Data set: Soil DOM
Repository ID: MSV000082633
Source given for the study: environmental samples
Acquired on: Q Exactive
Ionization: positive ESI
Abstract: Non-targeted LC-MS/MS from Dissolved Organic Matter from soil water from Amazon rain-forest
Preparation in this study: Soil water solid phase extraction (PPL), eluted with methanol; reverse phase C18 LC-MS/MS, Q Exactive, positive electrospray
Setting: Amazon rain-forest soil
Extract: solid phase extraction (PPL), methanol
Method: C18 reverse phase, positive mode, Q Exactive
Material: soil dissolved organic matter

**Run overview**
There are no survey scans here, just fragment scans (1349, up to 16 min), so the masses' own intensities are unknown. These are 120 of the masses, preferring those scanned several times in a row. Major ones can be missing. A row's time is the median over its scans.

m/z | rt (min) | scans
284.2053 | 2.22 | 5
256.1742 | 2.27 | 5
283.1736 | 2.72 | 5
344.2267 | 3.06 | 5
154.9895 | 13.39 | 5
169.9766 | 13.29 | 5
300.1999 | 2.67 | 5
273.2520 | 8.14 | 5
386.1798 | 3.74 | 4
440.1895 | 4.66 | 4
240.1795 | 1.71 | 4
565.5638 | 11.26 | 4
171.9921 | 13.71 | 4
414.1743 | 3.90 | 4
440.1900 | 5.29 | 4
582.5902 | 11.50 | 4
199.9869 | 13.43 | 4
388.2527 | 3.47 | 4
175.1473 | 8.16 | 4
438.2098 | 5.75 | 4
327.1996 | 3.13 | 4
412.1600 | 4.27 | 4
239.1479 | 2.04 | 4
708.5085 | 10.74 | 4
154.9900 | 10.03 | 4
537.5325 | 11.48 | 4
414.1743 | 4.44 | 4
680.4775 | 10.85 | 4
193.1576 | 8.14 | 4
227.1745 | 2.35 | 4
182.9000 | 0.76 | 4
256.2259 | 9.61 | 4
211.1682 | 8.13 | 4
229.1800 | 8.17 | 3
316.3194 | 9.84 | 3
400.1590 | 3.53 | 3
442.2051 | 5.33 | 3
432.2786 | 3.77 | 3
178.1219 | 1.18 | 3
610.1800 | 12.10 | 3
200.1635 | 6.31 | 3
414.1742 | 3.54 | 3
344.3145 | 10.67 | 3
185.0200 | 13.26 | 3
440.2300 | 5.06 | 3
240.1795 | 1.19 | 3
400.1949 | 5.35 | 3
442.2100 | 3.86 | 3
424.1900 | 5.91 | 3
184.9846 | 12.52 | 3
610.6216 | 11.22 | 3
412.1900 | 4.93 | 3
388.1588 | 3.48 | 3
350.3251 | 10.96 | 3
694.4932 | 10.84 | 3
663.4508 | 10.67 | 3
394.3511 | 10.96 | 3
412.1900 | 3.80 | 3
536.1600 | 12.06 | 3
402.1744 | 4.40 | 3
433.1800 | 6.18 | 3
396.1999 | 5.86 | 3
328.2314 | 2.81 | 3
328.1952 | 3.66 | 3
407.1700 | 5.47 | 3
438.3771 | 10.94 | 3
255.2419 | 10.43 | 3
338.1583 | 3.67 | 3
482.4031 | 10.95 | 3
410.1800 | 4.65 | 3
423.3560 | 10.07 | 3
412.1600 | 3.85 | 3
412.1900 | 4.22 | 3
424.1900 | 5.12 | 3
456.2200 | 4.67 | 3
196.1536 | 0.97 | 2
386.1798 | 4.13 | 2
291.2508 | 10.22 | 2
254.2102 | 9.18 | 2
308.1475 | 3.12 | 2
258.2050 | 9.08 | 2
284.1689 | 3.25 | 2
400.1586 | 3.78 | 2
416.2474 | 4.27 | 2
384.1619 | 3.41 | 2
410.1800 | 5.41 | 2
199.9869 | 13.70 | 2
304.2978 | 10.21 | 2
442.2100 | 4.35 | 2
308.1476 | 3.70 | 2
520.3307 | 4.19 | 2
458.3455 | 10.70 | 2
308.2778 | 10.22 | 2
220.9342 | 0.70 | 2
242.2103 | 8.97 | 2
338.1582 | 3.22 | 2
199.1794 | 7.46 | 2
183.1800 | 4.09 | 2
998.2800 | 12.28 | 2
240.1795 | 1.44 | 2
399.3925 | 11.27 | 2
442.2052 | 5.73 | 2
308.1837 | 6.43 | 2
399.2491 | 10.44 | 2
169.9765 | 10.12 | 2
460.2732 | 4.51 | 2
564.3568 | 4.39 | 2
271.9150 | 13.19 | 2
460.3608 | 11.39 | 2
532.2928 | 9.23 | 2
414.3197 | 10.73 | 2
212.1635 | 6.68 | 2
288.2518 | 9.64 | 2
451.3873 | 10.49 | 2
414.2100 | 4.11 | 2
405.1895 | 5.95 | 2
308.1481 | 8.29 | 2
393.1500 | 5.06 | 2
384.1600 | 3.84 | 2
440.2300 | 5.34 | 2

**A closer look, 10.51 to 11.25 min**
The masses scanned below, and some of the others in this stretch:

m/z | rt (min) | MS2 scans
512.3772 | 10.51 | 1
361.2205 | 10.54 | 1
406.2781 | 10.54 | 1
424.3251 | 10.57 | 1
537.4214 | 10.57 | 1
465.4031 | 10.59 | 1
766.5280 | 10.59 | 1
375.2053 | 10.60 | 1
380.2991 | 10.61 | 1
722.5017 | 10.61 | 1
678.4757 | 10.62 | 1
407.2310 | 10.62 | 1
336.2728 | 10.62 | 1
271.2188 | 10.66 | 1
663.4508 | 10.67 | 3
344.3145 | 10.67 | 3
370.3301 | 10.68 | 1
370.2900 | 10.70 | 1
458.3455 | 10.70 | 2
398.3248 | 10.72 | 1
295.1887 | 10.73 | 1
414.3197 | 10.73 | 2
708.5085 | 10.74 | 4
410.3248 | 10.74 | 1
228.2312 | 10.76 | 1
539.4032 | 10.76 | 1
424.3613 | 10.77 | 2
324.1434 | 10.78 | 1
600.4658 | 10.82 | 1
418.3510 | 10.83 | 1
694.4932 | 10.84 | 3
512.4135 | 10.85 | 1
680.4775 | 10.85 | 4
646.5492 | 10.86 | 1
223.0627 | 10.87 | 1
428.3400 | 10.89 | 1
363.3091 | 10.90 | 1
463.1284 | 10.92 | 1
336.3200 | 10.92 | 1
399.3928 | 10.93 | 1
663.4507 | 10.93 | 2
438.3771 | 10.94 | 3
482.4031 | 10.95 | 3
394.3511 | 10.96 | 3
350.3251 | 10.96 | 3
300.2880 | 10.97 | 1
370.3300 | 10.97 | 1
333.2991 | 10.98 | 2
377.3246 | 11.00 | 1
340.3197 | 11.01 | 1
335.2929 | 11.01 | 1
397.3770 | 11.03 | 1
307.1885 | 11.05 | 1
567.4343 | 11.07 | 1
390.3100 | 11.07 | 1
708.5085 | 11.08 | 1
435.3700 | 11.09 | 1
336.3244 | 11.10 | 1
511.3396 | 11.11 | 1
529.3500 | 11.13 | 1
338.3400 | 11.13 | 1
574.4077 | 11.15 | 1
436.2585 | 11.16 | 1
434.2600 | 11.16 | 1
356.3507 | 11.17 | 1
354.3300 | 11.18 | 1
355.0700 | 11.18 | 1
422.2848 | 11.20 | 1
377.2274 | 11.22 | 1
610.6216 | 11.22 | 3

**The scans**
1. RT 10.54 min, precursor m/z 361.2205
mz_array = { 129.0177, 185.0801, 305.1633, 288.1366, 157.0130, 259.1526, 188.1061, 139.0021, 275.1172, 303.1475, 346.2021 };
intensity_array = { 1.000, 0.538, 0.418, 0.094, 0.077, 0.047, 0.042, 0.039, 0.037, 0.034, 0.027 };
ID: Tentative composition C18H33O7+. Another ion of the same compound would help confirm this.
Peak formulas, by exact mass:
129.0177 C5H5O4+
157.0130 C6H5O5+
185.0801 C9H13O4+
259.1526 C13H23O5+

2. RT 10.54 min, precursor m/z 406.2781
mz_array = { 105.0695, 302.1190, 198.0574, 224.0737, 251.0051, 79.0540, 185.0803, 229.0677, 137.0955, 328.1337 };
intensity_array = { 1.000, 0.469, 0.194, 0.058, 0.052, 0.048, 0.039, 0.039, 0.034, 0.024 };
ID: Tentatively CCCCCCOC(=O)C(O)(CC(=O)OCCCC)CC(=O)OCCCC or a related isomer (C20H36O7, [M+NH4]+). Class: Carboxylic acids and derivatives. A better scan would help confirm this.
Peak formulas, by exact mass:
79.0540 C6H7+
105.0695 C8H9+
Candidates for C20H36O7 [M+NH4]+, with the chance of each:
CCCCCCOC(=O)C(O)(CC(=O)OCCCC)CC(=O)OCCCC 0.22
CCCCCCOC(=O)CC(O)(CC(=O)OCCCC)C(=O)OCCCC (in silico) 0.09
none of these 0.69

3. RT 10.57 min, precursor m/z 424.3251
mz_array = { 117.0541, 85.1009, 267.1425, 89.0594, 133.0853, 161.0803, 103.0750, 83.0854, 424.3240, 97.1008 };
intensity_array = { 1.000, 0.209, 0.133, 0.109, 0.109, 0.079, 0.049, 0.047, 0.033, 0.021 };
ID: [M+NH4]+ of C21H42O7; probably CCCCCCCCCCOCCOCCOCCOCCOCC(=O)OC or a near isomer. Class: Carboxylic acids and derivatives.
Peak formulas, by exact mass:
83.0854 C6H11+
85.1009 C6H13+
89.0594 C4H9O2+
103.0750 C5H11O2+
117.0541 C5H9O3+
133.0853 C6H13O3+
161.0803 C7H13O4+
267.1425 C11H23O7+
424.3240 C21H46NO7+ precursor

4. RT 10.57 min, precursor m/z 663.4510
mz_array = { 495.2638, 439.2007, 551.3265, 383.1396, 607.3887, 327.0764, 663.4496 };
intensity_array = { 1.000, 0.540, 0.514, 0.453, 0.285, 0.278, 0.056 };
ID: Putatively Tris(2,4-di-tert-butylphenyl)phosphate (C42H63O4P, [M+H]+): CC(C)(C)c1ccc(OP(=O)(Oc2ccc(C(C)(C)C)cc2C(C)(C)C)Oc2ccc(C(C)(C)C)cc2C(C)(C)C)c(C(C)(C)C)c1. Belongs to Organic acids and derivatives > Organic phosphoric acids and derivatives.
Peak formulas, by exact mass:
383.1396 C22H24O4P+
439.2007 C26H32O4P+
495.2638 C30H40O4P+
551.3265 C34H48O4P+
607.3887 C38H56O4P+ (C4H8 lost)
663.4496 C42H64O4P+ precursor

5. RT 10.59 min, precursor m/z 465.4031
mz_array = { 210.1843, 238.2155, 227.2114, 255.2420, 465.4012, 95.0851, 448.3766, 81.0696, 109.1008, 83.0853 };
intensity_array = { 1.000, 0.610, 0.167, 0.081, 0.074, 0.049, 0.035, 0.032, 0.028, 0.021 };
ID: Tentative composition C28H53N2O3+.
Peak formulas, by exact mass:
95.0851 C7H11+
210.1843 C13H24NO+
227.2114 C13H27N2O+
238.2155 C15H28NO+
255.2420 C15H31N2O+
465.4012 C28H53N2O3+ precursor

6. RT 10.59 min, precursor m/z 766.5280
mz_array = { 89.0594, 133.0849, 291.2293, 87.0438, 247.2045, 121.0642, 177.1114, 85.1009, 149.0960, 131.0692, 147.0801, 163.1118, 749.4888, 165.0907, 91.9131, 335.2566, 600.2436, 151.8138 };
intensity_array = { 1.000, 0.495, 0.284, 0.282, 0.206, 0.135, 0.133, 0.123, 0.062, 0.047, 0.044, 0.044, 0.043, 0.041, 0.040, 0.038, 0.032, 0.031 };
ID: Tentatively CCCCCCCCCc1ccc(OCCOCCOCCOCCOCCOCCOCCOCCOCCOCCOCCOCCO)cc1 or a related isomer (C39H72O13, [M+NH4]+).
Peak formulas, by exact mass:
85.1009 C6H13+
87.0438 C4H7O2+
89.0594 C4H9O2+
121.0642 C8H9O+
131.0692 C6H11O3+
133.0849 C6H13O3+
147.0801 C10H11O+
149.0960 C10H13O+
163.1118 C11H15O+
165.0907 C10H13O2+
177.1114 C8H17O4+
247.2045 C17H27O+
291.2293 C19H31O2+
Candidates for C39H72O13 [M+NH4]+, with the chance of each:
CCCCCCCCCc1ccc(OCCOCCOCCOCCOCCOCCOCCOCCOCCOCCOCCOCCO)cc1 0.33
CCCCCCC(C)(C)c1ccc(OCCOCCOCCOCCOCCOCCOCCOCCOCCOCCOCCOCCO)cc1 0.04
none of these 0.63

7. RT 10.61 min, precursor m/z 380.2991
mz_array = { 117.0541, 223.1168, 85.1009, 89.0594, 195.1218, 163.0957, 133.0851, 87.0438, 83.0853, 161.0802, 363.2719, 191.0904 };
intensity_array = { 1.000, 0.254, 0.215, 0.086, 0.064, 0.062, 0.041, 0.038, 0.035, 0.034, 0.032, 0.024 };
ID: Ion C19H42NO6+, likely [M+NH4]+ of C19H38O6; structure open.
Peak formulas, by exact mass:
85.1009 C6H13+
89.0594 C4H9O2+
117.0541 C5H9O3+
133.0851 C6H13O3+
163.0957 C7H15O4+
195.1218 C8H19O5+
223.1168 C9H19O6+
Candidates for C19H38O6 [M+NH4]+, with the chance of each:
methyl 2-[2-[2-(2-decoxyethoxy)ethoxy]ethoxy]acetate, CCCCCCCCCCOCCOCCOCCOCC(=O)OC 0.46
none of these 0.54

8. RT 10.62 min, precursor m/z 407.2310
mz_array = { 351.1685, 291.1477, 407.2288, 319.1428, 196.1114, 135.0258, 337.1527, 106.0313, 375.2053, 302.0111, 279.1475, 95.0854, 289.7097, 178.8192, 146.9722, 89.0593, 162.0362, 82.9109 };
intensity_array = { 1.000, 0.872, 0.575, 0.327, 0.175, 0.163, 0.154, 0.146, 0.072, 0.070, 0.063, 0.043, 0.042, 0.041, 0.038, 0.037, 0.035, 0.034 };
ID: Ion C25H31N2O3+, likely [M+H]+ of C25H30N2O3; structure open.
Peak formulas, by exact mass:
95.0854 C7H11+
196.1114 C14H14N+
279.1475 C18H19N2O+
291.1477 C19H19N2O+
319.1428 C20H19N2O2+ (C5H12O lost)
337.1527 C20H21N2O3+ (C5H10 lost)
351.1685 C21H23N2O3+ (C4H8 lost)
375.2053 C24H27N2O2+ (CH4O lost)
407.2288 C25H31N2O3+ precursor

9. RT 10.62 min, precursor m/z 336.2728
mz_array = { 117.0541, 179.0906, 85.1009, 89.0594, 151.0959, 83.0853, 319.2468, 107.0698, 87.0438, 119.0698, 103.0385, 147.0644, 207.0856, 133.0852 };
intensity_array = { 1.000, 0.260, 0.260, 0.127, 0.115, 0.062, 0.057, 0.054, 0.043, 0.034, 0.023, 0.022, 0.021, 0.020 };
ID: Ion C17H38NO5+, likely [M+NH4]+ of C17H34O5; structure open.
Peak formulas, by exact mass:
83.0853 C6H11+
85.1009 C6H13+
87.0438 C4H7O2+
107.0698 C4H11O3+
117.0541 C5H9O3+
151.0959 C6H15O4+
179.0906 C7H15O5+
319.2468 C17H35O5+ (NH3 lost)
Candidates for C17H34O5 [M+NH4]+, with the chance of each:
methyl 2-[2-(2-decoxyethoxy)ethoxy]acetate, CCCCCCCCCCOCCOCCOCC(=O)OC 0.22
none of these 0.78

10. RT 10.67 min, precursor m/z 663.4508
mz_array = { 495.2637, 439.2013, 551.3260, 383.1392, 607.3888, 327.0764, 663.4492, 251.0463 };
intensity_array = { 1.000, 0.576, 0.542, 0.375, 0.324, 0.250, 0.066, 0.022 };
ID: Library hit: Tris(2,4-di-tert-butylphenyl)phosphate; C42H63O4P; [M+H]+; CC(C)(C)c1ccc(OP(=O)(Oc2ccc(C(C)(C)C)cc2C(C)(C)C)Oc2ccc(C(C)(C)C)cc2C(C)(C)C)c(C(C)(C)C)c1. Class: Organic acids and derivatives / Organic phosphoric acids and derivatives.
Peak formulas, by exact mass:
383.1392 C22H24O4P+
439.2013 C26H32O4P+
495.2637 C30H40O4P+
551.3260 C34H48O4P+
607.3888 C38H56O4P+ (C4H8 lost)
663.4492 C42H64O4P+ precursor

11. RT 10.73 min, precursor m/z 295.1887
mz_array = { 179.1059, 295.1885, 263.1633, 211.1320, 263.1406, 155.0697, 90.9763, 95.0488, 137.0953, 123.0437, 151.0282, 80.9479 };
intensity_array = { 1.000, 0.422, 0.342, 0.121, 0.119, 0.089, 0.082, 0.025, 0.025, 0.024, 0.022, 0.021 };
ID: Ion C17H27O4+, likely [M+H]+ of C17H26O4; structure open.
Peak formulas, by exact mass:
155.0697 C8H11O3+
179.1059 C11H15O2+
211.1320 C12H19O3+ (C5H8O lost)
263.1633 C16H23O3+ (CH4O lost)
295.1885 C17H27O4+ precursor

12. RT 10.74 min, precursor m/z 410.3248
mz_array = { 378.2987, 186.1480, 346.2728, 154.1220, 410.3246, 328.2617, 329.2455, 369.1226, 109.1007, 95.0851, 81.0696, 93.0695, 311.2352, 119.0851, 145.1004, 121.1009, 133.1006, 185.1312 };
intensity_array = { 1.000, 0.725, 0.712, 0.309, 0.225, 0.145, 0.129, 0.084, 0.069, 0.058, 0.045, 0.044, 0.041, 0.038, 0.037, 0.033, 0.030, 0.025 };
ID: Composition C24H44NO4+; not identified further.
Peak formulas, by exact mass:
81.0696 C6H9+
93.0695 C7H9+
95.0851 C7H11+
109.1007 C8H13+
154.1220 C9H16NO+
186.1480 C10H20NO2+
311.2352 C22H31O+
328.2617 C22H34NO+
329.2455 C22H33O2+
346.2728 C22H36NO2+
378.2987 C23H40NO3+ (CH4O lost)
410.3246 C24H44NO4+ precursor

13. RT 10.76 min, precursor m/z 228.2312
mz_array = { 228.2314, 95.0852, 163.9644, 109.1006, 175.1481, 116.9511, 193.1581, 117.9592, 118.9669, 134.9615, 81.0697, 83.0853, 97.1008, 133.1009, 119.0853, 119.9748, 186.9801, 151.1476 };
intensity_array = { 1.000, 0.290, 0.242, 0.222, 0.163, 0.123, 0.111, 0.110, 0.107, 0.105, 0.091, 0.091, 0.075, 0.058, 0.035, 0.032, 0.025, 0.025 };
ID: Tentative composition C14H30NO+.

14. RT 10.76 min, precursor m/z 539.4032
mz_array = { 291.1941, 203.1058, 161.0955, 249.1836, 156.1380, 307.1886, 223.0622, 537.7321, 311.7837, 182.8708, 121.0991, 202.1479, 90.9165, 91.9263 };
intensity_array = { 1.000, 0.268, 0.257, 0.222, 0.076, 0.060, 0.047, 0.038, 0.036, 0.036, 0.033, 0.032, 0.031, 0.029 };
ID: Tentative composition C30H55N2O6+.
Peak formulas, by exact mass:
156.1380 C9H18NO+
161.0955 C11H13O+
203.1058 C13H15O2+
249.1836 C16H25O2+
291.1941 C18H27O3+
307.1886 C18H27O4+

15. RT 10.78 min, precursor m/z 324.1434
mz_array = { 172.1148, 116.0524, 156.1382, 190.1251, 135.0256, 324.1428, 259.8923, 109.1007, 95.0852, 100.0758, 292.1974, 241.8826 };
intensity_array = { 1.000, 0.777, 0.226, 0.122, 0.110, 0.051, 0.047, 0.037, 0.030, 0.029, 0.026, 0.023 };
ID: Level 4: C17H25NOS2 | [M+H]+.
Peak formulas, by exact mass:
116.0524 C5H10NS+
135.0256 C8H7S+
156.1382 C9H18NO+
172.1148 C9H18NS+
190.1251 C9H20NOS+
324.1428 C17H26NOS2+ precursor

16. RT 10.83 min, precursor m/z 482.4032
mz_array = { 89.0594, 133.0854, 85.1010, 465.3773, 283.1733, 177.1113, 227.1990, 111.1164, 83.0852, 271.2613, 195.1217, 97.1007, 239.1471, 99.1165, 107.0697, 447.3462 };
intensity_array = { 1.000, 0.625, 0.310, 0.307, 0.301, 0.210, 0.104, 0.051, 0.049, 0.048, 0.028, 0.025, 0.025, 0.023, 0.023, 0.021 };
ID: Ion C25H56NO7+, likely [M+NH4]+ of C25H52O7; structure open. Class: Organooxygen compounds.
Peak formulas, by exact mass:
83.0852 C6H11+
85.1010 C6H13+
111.1164 C8H15+
227.1990 C14H27O2+
283.1733 C12H27O7+
465.3773 C25H53O7+ (NH3 lost)

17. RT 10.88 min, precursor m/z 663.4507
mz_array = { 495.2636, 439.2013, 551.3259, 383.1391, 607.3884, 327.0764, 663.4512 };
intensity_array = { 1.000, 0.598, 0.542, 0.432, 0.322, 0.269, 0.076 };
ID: Tris(2,4-di-tert-butylphenyl)phosphate, C42H63O4P, [M+H]+, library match (level 2). SMILES CC(C)(C)c1ccc(OP(=O)(Oc2ccc(C(C)(C)C)cc2C(C)(C)C)Oc2ccc(C(C)(C)C)cc2C(C)(C)C)c(C(C)(C)C)c1. Compound class: Organic phosphoric acids and derivatives.
Peak formulas, by exact mass:
383.1391 C22H24O4P+
439.2013 C26H32O4P+
495.2636 C30H40O4P+
551.3259 C34H48O4P+
607.3884 C38H56O4P+ (C4H8 lost)
663.4512 C42H64O4P+ precursor

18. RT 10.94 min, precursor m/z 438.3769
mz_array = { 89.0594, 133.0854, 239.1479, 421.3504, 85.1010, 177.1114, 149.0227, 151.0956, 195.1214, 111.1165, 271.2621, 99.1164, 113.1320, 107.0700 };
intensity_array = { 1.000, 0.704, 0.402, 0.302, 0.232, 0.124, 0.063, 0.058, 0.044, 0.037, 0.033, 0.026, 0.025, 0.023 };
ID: Ion C23H52NO6+, likely [M+NH4]+ of C23H48O6; structure open. Class: Organooxygen compounds.
Peak formulas, by exact mass:
85.1010 C6H13+
151.0956 C6H15O4+
195.1214 C8H19O5+
239.1479 C10H23O6+
421.3504 C23H49O6+ (NH3 lost)

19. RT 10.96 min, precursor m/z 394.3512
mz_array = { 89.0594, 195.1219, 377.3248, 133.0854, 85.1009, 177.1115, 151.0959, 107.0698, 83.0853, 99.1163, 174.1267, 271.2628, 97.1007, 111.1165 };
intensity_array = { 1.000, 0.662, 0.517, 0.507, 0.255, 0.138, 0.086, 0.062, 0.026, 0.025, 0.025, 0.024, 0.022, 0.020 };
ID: Ion C21H48NO5+, likely [M+NH4]+ of C21H44O5; structure open. Class: Organooxygen compounds.
Peak formulas, by exact mass:
85.1009 C6H13+
107.0698 C4H11O3+
151.0959 C6H15O4+
195.1219 C8H19O5+
377.3248 C21H45O5+ (NH3 lost)
Candidates for C21H44O5 [M+NH4]+, with the chance of each:
2-[2-[2-(2-tridecoxyethoxy)ethoxy]ethoxy]ethanol, CCCCCCCCCCCCCOCCOCCOCCOCCO 0.13
2-[2-[2-(2-tridecan-7-yloxyethoxy)ethoxy]ethoxy]ethanol, CCCCCCC(CCCCCC)OCCOCCOCCOCCO 0.06
CCCCCCCCCCCC(C)OCCOCCOCCOCCO (in silico) 0.04
none of these 0.77

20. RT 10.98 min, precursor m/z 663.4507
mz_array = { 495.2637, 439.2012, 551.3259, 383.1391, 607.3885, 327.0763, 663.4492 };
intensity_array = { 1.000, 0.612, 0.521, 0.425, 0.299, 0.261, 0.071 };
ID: Tris(2,4-di-tert-butylphenyl)phosphate, C42H63O4P, [M+H]+, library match (level 2). SMILES CC(C)(C)c1ccc(OP(=O)(Oc2ccc(C(C)(C)C)cc2C(C)(C)C)Oc2ccc(C(C)(C)C)cc2C(C)(C)C)c(C(C)(C)C)c1. Compound class: Organic acids and derivatives > Organic phosphoric acids and derivatives.
Peak formulas, by exact mass:
383.1391 C22H24O4P+
439.2012 C26H32O4P+
495.2637 C30H40O4P+
551.3259 C34H48O4P+
607.3885 C38H56O4P+ (C4H8 lost)
663.4492 C42H64O4P+ precursor

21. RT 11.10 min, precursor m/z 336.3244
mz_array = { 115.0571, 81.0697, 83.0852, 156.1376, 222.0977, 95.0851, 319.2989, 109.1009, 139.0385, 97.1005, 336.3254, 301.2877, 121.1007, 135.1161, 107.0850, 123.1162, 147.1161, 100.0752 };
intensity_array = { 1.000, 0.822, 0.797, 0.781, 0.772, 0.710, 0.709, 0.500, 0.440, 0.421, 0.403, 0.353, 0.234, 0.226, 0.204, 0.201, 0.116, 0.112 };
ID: Tentative composition C22H42NO+. A better scan would help confirm this.
Peak formulas, by exact mass:
81.0697 C6H9+
83.0852 C6H11+
95.0851 C7H11+
97.1005 C7H13+
100.0752 C5H10NO+
107.0850 C8H11+
109.1009 C8H13+
121.1007 C9H13+
123.1162 C9H15+
135.1161 C10H15+
147.1161 C11H15+
156.1376 C9H18NO+
301.2877 C22H37+ (H2O + NH3 lost)
319.2989 C22H39O+ (NH3 lost)
336.3254 C22H42NO+ precursor

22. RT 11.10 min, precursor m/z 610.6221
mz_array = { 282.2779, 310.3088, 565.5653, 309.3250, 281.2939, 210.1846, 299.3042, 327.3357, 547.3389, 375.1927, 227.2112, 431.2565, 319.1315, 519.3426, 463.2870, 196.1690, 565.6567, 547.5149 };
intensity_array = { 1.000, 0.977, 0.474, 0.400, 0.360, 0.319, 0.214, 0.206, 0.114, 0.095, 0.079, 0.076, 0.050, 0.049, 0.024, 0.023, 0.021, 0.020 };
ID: Tentative composition C38H80N3O2+.
Peak formulas, by exact mass:
210.1846 C13H24NO+
227.2112 C13H27N2O+
281.2939 C18H37N2+
282.2779 C18H36NO+
299.3042 C18H39N2O+
309.3250 C20H41N2+
310.3088 C20H40NO+
327.3357 C20H43N2O+
565.5653 C36H73N2O2+ (C2H7N lost)
Candidates for C38H76N2O2 [M+NH4]+, with the chance of each:
CCCCCCCCCCCCCCCCCC(=O)NCCNC(=O)CCCCCCCCCCCCCCCCC 0.47
none of these 0.53

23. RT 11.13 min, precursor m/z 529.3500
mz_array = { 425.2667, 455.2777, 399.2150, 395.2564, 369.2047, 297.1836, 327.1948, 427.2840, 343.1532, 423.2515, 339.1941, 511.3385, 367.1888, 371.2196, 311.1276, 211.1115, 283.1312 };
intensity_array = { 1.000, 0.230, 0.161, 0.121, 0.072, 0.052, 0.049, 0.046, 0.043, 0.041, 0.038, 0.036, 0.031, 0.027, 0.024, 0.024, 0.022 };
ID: Tentative composition C32H49O6+.
Peak formulas, by exact mass:
297.1836 C20H25O2+
327.1948 C21H27O3+
343.1532 C20H23O5+
369.2047 C23H29O4+
395.2564 C26H35O3+
399.2150 C24H31O5+
425.2667 C27H37O4+
427.2840 C27H39O4+
455.2777 C28H39O5+ (C4H10O lost)

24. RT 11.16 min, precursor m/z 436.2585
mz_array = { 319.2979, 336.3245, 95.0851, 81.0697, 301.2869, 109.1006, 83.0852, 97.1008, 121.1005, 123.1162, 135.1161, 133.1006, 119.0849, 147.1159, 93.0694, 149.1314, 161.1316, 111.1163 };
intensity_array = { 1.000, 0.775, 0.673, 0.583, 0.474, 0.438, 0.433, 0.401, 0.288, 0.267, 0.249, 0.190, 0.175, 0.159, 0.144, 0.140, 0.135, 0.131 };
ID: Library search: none. No formula scored well. Low-mass fragments fit 161.1316 C12H17+, 149.1314 C11H17+, 147.1159 C11H15+, 135.1161 C10H15+, 133.1006 C10H13+, 123.1162 C9H15+, 121.1005 C9H13+, 119.0849 C9H11+, 111.1163 C8H15+, 109.1006 C8H13+, 97.1008 C7H13+, 95.0851 C7H11+, 93.0694 C7H9+, 83.0852 C6H11+, 81.0697 C6H9+.

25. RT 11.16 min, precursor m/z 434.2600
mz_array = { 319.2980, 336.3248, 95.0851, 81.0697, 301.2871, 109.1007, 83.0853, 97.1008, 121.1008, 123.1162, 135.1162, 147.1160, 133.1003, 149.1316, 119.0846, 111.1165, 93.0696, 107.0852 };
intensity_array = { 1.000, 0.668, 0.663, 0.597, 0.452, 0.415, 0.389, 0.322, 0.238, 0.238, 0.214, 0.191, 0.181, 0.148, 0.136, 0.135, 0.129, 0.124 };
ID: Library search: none. No formula scored well. Low-mass fragments fit 149.1316 C11H17+, 147.1160 C11H15+, 135.1162 C10H15+, 133.1003 C10H13+, 123.1162 C9H15+, 121.1008 C9H13+, 119.0846 C9H11+, 111.1165 C8H15+, 109.1007 C8H13+, 107.0852 C8H11+, 97.1008 C7H13+, 95.0851 C7H11+, 93.0696 C7H9+, 83.0853 C6H11+, 81.0697 C6H9+.

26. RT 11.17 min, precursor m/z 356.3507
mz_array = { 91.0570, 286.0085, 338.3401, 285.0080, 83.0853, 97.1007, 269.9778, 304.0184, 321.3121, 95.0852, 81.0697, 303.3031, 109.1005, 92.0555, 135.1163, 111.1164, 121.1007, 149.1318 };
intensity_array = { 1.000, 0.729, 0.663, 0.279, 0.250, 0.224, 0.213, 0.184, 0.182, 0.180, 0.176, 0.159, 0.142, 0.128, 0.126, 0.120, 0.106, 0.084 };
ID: Ion C22H46NO2+, likely [M+H]+ of C22H45NO2; structure open.

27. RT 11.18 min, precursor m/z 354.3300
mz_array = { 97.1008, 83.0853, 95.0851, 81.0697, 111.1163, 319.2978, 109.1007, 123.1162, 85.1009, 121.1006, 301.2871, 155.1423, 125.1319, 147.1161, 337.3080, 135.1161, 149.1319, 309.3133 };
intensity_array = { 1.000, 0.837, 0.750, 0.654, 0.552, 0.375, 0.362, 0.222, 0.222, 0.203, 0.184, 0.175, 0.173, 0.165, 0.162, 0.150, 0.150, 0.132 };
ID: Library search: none. No formula scored well. Low-mass fragments fit 149.1319 C11H17+, 147.1161 C11H15+, 135.1161 C10H15+, 125.1319 C9H17+, 123.1162 C9H15+, 121.1006 C9H13+, 111.1163 C8H15+, 109.1007 C8H13+, 97.1008 C7H13+, 95.0851 C7H11+, 85.1009 C6H13+, 83.0853 C6H11+, 81.0697 C6H9+.

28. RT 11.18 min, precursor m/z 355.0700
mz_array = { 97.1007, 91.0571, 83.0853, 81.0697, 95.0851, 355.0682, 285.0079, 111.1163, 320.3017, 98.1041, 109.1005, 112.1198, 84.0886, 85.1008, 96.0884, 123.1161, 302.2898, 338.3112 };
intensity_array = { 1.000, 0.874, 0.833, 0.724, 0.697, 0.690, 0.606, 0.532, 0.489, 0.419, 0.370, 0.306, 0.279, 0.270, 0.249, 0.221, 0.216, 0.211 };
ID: Likely siloxane background ion. A better scan would help confirm this.

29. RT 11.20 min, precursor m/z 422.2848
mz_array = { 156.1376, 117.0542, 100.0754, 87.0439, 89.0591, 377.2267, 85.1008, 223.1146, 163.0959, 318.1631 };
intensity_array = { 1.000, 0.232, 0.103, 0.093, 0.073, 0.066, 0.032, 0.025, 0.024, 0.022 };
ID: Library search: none. Tentative formulas, best first: C19H40N3O7+, score 0.09. Low-mass fragments fit 156.1376 C9H18NO+, 117.0542 C5H9O3+, 100.0754 C5H10NO+, 89.0591 C4H9O2+, 87.0439 C4H7O2+.

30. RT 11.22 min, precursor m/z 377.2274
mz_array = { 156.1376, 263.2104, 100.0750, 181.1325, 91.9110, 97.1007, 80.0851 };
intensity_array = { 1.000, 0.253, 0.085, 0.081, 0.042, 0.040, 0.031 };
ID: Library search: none. Tentative formulas, best first: C17H33N2O7+, score 0.40; C18H37N2O2S2+, score 0.08. Low-mass fragments fit 156.1376 C9H18NO+.

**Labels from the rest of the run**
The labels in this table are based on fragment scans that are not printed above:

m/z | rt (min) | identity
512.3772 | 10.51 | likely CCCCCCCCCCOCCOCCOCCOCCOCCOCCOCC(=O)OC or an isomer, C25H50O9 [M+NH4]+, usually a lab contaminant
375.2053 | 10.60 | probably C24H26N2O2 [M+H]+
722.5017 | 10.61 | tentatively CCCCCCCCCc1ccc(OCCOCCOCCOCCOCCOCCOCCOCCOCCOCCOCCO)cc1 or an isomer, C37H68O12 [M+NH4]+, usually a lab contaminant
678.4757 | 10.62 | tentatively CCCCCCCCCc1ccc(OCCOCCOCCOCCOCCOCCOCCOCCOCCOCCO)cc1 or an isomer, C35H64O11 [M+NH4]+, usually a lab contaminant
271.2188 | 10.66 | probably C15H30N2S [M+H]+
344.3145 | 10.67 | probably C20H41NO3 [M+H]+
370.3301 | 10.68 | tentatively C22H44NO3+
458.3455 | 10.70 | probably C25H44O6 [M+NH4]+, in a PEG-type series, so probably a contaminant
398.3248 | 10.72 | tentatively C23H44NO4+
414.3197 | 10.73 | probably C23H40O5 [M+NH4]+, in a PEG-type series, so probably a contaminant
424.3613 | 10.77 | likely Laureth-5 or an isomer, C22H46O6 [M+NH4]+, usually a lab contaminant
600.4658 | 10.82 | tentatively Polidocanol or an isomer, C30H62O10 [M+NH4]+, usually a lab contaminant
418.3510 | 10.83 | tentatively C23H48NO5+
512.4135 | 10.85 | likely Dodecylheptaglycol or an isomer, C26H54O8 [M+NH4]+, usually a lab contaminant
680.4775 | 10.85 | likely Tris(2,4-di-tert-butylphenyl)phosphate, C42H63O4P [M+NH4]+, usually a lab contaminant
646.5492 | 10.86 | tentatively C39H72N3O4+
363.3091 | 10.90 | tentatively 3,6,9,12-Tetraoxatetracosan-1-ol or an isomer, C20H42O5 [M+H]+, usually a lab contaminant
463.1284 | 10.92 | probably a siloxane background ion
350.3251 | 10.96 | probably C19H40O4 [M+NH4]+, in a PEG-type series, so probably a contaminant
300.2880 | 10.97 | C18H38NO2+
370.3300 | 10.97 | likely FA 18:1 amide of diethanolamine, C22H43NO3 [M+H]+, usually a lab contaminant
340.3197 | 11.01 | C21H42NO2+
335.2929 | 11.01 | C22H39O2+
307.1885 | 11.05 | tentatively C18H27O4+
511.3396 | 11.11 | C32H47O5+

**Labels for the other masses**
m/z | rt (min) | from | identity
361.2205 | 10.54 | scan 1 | tentatively C18H33O7+
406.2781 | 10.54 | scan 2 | tentatively CCCCCCOC(=O)C(O)(CC(=O)OCCCC)CC(=O)OCCCC or an isomer, C20H36O7 [M+NH4]+, usually a lab contaminant
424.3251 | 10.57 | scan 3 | likely CCCCCCCCCCOCCOCCOCCOCCOCC(=O)OC or an isomer, C21H42O7 [M+NH4]+, usually a lab contaminant
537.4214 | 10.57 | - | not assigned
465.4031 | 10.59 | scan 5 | tentatively C28H53N2O3+
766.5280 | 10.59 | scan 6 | tentatively CCCCCCCCCc1ccc(OCCOCCOCCOCCOCCOCCOCCOCCOCCOCCOCCOCCO)cc1 or an isomer, C39H72O13 [M+NH4]+, usually a lab contaminant
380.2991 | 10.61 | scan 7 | probably C19H38O6 [M+NH4]+
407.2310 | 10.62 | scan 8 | probably C25H30N2O3 [M+H]+
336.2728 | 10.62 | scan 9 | probably C17H34O5 [M+NH4]+
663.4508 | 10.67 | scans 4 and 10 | putatively Tris(2,4-di-tert-butylphenyl)phosphate, C42H63O4P [M+H]+, usually a lab contaminant
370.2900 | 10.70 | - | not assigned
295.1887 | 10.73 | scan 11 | probably C17H26O4 [M+H]+
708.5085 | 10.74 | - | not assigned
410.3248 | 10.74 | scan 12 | C24H44NO4+
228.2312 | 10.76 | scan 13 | tentatively C14H30NO+
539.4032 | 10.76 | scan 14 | tentatively C30H55N2O6+
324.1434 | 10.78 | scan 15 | probably C17H25NOS2 [M+H]+
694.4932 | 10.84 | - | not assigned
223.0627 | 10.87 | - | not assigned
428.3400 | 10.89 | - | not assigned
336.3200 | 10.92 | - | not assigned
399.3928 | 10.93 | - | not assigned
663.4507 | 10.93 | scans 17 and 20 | putatively Tris(2,4-di-tert-butylphenyl)phosphate, C42H63O4P [M+H]+, usually a lab contaminant
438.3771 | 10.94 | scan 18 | probably C23H48O6 [M+NH4]+, in a PEG-type series, so probably a contaminant
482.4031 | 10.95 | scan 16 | probably C25H52O7 [M+NH4]+, in a PEG-type series, so probably a contaminant
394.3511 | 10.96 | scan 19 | probably C21H44O5 [M+NH4]+, in a PEG-type series, so probably a contaminant
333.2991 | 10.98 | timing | probably [M+H]+ of the molecule that gives 350.3251 (C19H40O4), in a PEG-type series, so probably a contaminant
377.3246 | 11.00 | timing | probably [M+H]+ of the molecule that gives 394.3511 (C21H44O5), in a PEG-type series, so probably a contaminant
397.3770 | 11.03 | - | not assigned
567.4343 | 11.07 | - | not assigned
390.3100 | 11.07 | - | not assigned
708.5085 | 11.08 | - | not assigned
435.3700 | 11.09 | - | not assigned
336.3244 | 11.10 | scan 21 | tentatively C22H42NO+
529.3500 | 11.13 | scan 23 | tentatively C32H49O6+
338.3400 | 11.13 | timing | probably [M+H-H2O]+ of the molecule that gives 356.3507 (C22H45NO2)
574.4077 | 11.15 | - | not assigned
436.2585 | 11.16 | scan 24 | not assigned
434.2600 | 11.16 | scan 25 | not assigned
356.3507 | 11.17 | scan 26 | probably C22H45NO2 [M+H]+
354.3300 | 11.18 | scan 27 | not assigned
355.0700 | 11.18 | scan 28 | probably a siloxane background ion
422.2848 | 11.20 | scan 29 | not assigned
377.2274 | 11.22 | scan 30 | not assigned
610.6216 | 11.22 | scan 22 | tentatively C38H80N3O2+

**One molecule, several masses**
- At 10.96 min, 2 masses probably come from one molecule, C21H44O5, in a PEG-type series, so probably a contaminant: 394.3511 [M+NH4]+ and 377.3246 [M+H]+.
- At 10.96 min, 2 masses probably come from one molecule, C19H40O4, in a PEG-type series, so probably a contaminant: 350.3251 [M+NH4]+ and 333.2991 [M+H]+.
- At 11.17 min, 2 masses probably come from one molecule, C22H45NO2: 356.3507 [M+H]+ and 338.3400 [M+H-H2O]+.